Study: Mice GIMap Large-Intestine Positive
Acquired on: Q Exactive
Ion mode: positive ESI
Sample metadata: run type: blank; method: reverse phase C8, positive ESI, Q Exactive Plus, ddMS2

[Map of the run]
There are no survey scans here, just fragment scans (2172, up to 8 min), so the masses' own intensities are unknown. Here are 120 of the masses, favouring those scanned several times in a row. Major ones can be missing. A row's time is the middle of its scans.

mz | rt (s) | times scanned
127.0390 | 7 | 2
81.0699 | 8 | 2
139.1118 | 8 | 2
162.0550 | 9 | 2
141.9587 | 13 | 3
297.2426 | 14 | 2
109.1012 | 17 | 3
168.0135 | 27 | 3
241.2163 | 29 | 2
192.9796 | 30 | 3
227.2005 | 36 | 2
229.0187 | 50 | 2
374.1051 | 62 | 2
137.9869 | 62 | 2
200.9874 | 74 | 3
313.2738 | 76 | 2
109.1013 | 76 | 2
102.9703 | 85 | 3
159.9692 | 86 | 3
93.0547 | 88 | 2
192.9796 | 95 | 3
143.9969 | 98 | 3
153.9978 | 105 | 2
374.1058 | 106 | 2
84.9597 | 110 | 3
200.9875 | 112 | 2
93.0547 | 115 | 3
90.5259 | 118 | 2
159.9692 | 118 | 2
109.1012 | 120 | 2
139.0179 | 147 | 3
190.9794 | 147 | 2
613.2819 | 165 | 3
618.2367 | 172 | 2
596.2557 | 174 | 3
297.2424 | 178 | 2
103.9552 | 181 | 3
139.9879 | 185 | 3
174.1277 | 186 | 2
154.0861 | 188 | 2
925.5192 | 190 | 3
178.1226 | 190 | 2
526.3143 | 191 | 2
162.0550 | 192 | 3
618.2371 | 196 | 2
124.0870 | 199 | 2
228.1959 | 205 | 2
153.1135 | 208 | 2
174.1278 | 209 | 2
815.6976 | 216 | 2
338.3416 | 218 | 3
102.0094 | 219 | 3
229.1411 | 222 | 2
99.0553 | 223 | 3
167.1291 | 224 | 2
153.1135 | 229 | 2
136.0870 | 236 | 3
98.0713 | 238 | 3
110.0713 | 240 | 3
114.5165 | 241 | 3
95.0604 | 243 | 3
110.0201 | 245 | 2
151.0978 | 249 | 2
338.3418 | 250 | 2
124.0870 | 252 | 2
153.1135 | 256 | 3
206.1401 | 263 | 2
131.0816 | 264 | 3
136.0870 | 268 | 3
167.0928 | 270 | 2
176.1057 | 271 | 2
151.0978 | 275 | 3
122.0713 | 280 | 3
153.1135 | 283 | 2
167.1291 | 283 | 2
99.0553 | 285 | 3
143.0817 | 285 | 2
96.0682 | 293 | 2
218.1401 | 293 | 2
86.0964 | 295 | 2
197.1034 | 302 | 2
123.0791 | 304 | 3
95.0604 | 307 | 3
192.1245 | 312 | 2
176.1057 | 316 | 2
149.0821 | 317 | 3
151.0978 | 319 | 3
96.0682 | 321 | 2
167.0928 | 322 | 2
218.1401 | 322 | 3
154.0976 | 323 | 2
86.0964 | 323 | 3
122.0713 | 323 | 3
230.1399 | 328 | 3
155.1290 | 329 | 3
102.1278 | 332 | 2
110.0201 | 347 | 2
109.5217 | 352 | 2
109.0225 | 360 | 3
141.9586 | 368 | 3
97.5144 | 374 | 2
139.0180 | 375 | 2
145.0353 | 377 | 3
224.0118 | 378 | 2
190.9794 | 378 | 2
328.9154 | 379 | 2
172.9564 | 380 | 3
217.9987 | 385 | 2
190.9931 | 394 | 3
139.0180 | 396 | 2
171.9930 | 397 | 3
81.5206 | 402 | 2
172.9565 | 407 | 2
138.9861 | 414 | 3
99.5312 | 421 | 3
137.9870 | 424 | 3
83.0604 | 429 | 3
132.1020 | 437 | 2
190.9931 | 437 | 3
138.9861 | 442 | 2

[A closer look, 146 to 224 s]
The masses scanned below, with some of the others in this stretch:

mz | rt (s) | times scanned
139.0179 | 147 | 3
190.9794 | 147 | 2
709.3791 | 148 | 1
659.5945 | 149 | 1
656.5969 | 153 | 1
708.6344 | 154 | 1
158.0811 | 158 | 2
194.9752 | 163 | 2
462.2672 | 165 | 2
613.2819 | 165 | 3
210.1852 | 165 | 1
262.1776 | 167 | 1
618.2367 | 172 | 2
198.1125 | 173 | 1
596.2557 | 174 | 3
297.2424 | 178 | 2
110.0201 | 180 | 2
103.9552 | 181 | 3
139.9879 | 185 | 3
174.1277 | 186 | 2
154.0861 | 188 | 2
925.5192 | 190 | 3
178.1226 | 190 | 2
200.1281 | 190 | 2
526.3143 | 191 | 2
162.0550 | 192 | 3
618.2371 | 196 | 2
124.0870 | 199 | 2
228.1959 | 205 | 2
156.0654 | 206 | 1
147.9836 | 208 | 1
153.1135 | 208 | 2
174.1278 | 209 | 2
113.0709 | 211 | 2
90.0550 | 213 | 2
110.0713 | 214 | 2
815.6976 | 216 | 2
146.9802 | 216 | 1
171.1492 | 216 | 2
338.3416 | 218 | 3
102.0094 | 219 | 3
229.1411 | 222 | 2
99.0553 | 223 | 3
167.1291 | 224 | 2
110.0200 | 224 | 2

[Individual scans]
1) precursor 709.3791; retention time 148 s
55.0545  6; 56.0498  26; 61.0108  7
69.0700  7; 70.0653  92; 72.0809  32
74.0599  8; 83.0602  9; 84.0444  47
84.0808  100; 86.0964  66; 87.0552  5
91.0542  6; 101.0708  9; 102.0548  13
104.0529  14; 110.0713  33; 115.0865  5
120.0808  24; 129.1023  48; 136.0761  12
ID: Low-mass fragments fit 136.0761 C8H10NO+, 129.1023 C6H13N2O+, 120.0808 C8H10N+, 110.0713 C5H8N3+, 102.0548 C4H8NO2+, 101.0708 C4H9N2O+, 91.0542 C7H7+, 87.0552 C3H7N2O+, 86.0964 C5H12N+, 84.0808 C5H10N+, 84.0444 C4H6NO+, 83.0602 C4H7N2+, 74.0599 C3H8NO+, 72.0809 C4H10N+, 70.0653 C4H8N+, 69.0700 C5H9+, 56.0498 C3H6N+, 55.0545 C4H7+.

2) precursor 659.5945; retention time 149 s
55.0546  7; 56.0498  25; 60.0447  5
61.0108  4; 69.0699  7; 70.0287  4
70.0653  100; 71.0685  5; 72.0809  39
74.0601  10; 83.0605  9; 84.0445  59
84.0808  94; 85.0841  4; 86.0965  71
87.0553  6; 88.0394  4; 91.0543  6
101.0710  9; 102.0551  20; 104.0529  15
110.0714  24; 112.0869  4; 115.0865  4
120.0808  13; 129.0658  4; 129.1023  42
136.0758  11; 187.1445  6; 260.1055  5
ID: Low-mass fragments fit 136.0758 C8H10NO+, 129.1023 C6H13N2O+, 120.0808 C8H10N+, 110.0714 C5H8N3+, 102.0551 C4H8NO2+, 101.0710 C4H9N2O+, 91.0543 C7H7+, 87.0553 C3H7N2O+, 86.0965 C5H12N+, 84.0808 C5H10N+, 84.0445 C4H6NO+, 83.0605 C4H7N2+, 74.0601 C3H8NO+, 72.0809 C4H10N+, 70.0653 C4H8N+, 69.0699 C5H9+, 60.0447 C2H6NO+, 56.0498 C3H6N+, 55.0546 C4H7+. Candidate ion formulas, none certain: C38H79N2O6+, score 0.12.

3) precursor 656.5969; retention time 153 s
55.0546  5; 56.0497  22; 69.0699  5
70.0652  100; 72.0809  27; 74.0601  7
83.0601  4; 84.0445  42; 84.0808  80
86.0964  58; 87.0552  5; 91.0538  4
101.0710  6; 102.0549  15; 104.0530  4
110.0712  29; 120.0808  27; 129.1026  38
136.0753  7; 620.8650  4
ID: Candidate ion formulas, none certain: C43H78NO3+, score 0.55. Under C43H78NO3+: peaks explained: 136.0753 C8H10NO+, 120.0808 C8H10N+, 102.0549 C4H8NO2+, 91.0538 C7H7+, 86.0964 C5H12N+, 84.0808 C5H10N+, 84.0445 C4H6NO+, 74.0601 C3H8NO+, 72.0809 C4H10N+, 70.0652 C4H8N+, 69.0699 C5H9+, 56.0497 C3H6N+, 55.0546 C4H7+.

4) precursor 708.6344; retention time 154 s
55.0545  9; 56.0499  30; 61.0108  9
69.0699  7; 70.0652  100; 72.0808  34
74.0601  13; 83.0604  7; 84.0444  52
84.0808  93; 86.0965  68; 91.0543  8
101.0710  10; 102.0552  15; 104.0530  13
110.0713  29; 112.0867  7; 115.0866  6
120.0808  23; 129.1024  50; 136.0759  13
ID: Low-mass fragments fit 136.0759 C8H10NO+, 129.1024 C6H13N2O+, 120.0808 C8H10N+, 115.0866 C5H11N2O+, 112.0867 C5H10N3+, 110.0713 C5H8N3+, 102.0552 C4H8NO2+, 101.0710 C4H9N2O+, 91.0543 C7H7+, 86.0965 C5H12N+, 84.0808 C5H10N+, 84.0444 C4H6NO+, 83.0604 C4H7N2+, 74.0601 C3H8NO+, 72.0808 C4H10N+, 70.0652 C4H8N+, 69.0699 C5H9+, 56.0499 C3H6N+, 55.0545 C4H7+.

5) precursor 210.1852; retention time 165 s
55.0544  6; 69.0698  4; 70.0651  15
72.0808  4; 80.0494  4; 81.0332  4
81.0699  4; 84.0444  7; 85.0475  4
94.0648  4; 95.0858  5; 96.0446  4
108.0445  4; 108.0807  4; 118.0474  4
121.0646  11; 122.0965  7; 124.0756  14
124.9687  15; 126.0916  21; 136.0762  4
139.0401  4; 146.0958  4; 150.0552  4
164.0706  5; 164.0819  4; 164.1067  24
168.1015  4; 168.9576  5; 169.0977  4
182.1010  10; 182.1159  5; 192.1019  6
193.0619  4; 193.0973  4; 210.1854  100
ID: Best ion formula, uncertain: C13H24NO+.

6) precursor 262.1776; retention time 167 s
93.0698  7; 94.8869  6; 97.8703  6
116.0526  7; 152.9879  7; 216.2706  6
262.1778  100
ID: The ion is C14H25NNaO2+. Another ion of the same compound would help confirm this.

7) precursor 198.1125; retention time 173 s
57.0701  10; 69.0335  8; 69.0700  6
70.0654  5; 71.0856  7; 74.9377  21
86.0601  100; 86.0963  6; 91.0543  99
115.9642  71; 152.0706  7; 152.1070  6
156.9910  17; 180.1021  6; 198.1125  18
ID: Likely formula C10H15NO3 ([M+H]+, ion C10H16NO3+). Estimated probability 0.70.
Assigned peaks: 57.0701 C4H9+ loss of C6H7NO3; 69.0335 C4H5O+ loss of C6H11NO2; 69.0700 C5H9+ loss of C5H7NO3; 70.0654 C4H8N+ loss of C6H8O3; 71.0856 C5H11+ loss of C5H5NO3; 86.0601 C4H8NO+ loss of C6H8O2; 86.0963 C5H12N+ loss of C5H4O3; 91.0543 C7H7+ loss of C3H9NO3; 152.0706 C8H10NO2+ loss of C2H6O; 152.1070 C9H14NO+ loss of CH2O2; 180.1021 C10H14NO2+ loss of H2O; 198.1125 C10H16NO3+ (precursor)

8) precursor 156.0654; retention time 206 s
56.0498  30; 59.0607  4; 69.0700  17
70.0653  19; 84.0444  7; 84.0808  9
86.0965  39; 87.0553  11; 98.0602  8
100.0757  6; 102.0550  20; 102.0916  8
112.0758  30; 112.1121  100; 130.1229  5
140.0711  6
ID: Likely formula C7H9NO3 ([M+H]+, ion C7H10NO3+). Much of the strong signal is not assigned to this ion.

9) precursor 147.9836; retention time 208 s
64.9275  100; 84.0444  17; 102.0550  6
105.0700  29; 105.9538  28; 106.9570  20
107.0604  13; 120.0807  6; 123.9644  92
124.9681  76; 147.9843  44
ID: Reads as inorganic or metal-containing ion. Estimated probability 0.80.

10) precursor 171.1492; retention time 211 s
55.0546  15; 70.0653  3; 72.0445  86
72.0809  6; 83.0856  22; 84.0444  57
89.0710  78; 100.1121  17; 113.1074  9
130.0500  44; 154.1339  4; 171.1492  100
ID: Likely formula C9H18N2O ([M+H]+, ion C9H19N2O+). Estimated probability 0.81.
Assigned peaks: 55.0546 C4H7+ loss of C5H12N2O; 70.0653 C4H8N+ loss of C5H11NO; 72.0445 C3H6NO+ loss of C6H13N; 72.0809 C4H10N+ loss of C5H9NO; 83.0856 C6H11+ loss of C3H8N2O; 84.0444 C4H6NO+ loss of C5H13N; 89.0710 C3H9N2O+ loss of C6H10; 100.1121 C6H14N+ loss of C3H5NO; 113.1074 C6H13N2+ loss of C3H6O; 171.1492 C9H19N2O+ (precursor)

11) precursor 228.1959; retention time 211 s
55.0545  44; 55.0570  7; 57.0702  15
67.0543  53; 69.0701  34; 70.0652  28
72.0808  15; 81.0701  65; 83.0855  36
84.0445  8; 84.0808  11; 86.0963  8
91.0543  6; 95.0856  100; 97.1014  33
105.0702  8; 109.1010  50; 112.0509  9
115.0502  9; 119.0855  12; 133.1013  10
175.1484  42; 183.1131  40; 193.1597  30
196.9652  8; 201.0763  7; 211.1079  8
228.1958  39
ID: Likely formula C13H25NO2 ([M+H]+, ion C13H26NO2+). Estimated probability 0.78.
Possible structures for C13H25NO2 [M+H]+ (probability): 13-aminotridec-8-enoic acid, NCCCCC=CCCCCCCC(=O)O (0.12); none of these (0.88)
Assigned peaks: 55.0545 C4H7+ loss of C9H19NO2; 57.0702 C4H9+ loss of C9H17NO2; 67.0543 C5H7+ loss of C8H19NO2; 69.0701 C5H9+ loss of C8H17NO2; 70.0652 C4H8N+ loss of C9H18O2; 72.0808 C4H10N+ loss of C9H16O2; 81.0701 C6H9+ loss of C7H17NO2; 83.0855 C6H11+ loss of C7H15NO2; 84.0445 C4H6NO+ loss of C9H20O; 84.0808 C5H10N+ loss of C8H16O2; 86.0963 C5H12N+ loss of C8H14O2; 91.0543 C7H7+; 95.0856 C7H11+ loss of C6H15NO2; 97.1014 C7H13+ loss of C6H13NO2; 105.0702 C8H9+; 109.1010 C8H13+ loss of C5H13NO2; 119.0855 C9H11+; 133.1013 C10H13+; 175.1484 C13H19+ loss of 2 H2O + NH3; 193.1597 C13H21O+ loss of H2O + NH3; 228.1958 C13H26NO2+ (precursor)

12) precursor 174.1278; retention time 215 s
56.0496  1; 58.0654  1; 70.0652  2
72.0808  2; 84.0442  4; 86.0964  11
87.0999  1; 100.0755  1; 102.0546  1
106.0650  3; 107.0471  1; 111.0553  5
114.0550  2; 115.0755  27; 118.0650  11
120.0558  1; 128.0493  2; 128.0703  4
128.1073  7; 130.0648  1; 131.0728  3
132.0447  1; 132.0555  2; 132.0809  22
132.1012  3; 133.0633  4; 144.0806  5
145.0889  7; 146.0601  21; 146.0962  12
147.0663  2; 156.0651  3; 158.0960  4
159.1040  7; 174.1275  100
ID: The ion is C12H16N+. Estimated probability 1.00.
Assigned peaks: 56.0496 C3H6N+ loss of C9H10; 58.0654 C3H8N+ loss of C9H8; 70.0652 C4H8N+ loss of C8H8; 72.0808 C4H10N+ loss of C8H6; 86.0964 C5H12N+ loss of C7H4; 106.0650 C7H8N+ loss of C5H8; 118.0650 C8H8N+ loss of C4H8; 130.0648 C9H8N+ loss of C3H8; 131.0728 C9H9N+•; 132.0809 C9H10N+ loss of C3H6; 144.0806 C10H10N+ loss of C2H6; 145.0889 C10H11N+•; 146.0962 C10H12N+ loss of C2H4; 158.0960 C11H12N+ loss of CH4; 159.1040 C11H13N+•; 174.1275 C12H16N+ (precursor)

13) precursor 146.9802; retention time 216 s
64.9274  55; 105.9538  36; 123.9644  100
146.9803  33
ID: Reads as inorganic or metal-containing ion. Estimated probability 0.80.

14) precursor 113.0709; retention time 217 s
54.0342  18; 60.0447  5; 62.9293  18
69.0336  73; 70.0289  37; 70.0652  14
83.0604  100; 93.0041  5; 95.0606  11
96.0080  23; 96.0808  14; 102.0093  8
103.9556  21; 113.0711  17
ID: Likely formula C5H8N2O ([M+H]+, ion C5H9N2O+). Estimated probability 0.72.
Possible structures for C5H8N2O [M+H]+ (probability): 2H-pyrimidin-1-ylmethanol, OCN1C=CC=NC1 (0.13); none of these (0.87)
Assigned peaks: 54.0342 C3H4N+ loss of C2H5NO; 60.0447 C2H6NO+ loss of C3H3N; 69.0336 C4H5O+ loss of CH4N2; 70.0289 C3H4NO+ loss of C2H5N; 70.0652 C4H8N+ loss of HNCO; 83.0604 C4H7N2+ loss of CH2O; 95.0606 C5H7N2+ loss of H2O; 113.0711 C5H9N2O+ (precursor)

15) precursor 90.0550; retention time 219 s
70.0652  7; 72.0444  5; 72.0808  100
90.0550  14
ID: The ion is C3H8NO2+. Much of the strong signal is not assigned to this ion.

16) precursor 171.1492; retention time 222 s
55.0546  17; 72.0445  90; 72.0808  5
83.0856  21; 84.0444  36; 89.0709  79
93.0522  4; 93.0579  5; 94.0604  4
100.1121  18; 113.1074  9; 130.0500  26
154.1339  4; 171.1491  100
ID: Likely formula C9H18N2O ([M+H]+, ion C9H19N2O+). Estimated probability 0.81.
Assigned peaks: 55.0546 C4H7+ loss of C5H12N2O; 72.0445 C3H6NO+ loss of C6H13N; 72.0808 C4H10N+ loss of C5H9NO; 83.0856 C6H11+ loss of C3H8N2O; 84.0444 C4H6NO+ loss of C5H13N; 89.0709 C3H9N2O+ loss of C6H10; 100.1121 C6H14N+ loss of C3H5NO; 113.1074 C6H13N2+ loss of C3H6O; 171.1491 C9H19N2O+ (precursor)

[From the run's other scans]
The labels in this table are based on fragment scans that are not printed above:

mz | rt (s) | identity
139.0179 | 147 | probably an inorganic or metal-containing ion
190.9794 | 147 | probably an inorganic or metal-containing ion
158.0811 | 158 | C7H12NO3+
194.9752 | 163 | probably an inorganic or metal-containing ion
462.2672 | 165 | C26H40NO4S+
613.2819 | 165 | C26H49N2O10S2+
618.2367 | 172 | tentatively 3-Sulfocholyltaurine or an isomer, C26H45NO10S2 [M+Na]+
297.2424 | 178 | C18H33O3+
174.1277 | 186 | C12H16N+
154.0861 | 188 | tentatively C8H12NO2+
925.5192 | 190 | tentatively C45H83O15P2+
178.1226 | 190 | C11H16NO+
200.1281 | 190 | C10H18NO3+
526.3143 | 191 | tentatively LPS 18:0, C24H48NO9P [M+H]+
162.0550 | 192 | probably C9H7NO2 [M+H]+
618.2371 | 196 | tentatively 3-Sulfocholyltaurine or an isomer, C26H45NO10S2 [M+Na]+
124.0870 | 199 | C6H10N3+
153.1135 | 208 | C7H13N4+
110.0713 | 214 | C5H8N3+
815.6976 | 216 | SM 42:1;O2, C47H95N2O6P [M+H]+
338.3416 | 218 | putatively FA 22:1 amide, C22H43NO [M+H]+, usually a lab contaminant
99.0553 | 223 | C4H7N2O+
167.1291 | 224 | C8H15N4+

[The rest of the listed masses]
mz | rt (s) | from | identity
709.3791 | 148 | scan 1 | unknown
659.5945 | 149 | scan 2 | unknown
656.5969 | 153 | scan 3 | unknown
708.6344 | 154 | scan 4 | unknown
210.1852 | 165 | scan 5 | tentatively C13H24NO+
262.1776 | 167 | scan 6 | probably C14H25NNaO2+
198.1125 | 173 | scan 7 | probably C10H15NO3 [M+H]+
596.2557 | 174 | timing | probably [M+H]+ of the molecule that gives 618.2367 (tentatively 3-Sulfocholyltaurine or an isomer)
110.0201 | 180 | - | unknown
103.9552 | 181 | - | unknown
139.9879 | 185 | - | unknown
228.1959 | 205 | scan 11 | probably C13H25NO2 [M+H]+
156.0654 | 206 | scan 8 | probably C7H9NO3 [M+H]+ (the spectrum may be mixed)
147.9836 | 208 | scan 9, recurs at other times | probably an inorganic or metal-containing ion (perhaps background, or a peak's tail)
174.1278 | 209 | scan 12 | C12H16N+
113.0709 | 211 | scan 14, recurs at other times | probably C5H8N2O [M+H]+ (perhaps background, or a peak's tail)
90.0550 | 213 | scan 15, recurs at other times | probably C3H8NO2+ (the spectrum may be mixed) (perhaps background, or a peak's tail)
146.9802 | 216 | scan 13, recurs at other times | probably an inorganic or metal-containing ion (perhaps background, or a peak's tail)
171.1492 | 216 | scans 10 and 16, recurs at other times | probably C9H18N2O [M+H]+ (perhaps background, or a peak's tail)
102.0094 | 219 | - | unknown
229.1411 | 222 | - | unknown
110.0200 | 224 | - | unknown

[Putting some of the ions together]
- At 172 s, 2 masses probably come from one molecule, tentatively 3-Sulfocholyltaurine or an isomer (C26H45NO10S2): 618.2367 [M+Na]+ and 596.2557 [M+H]+.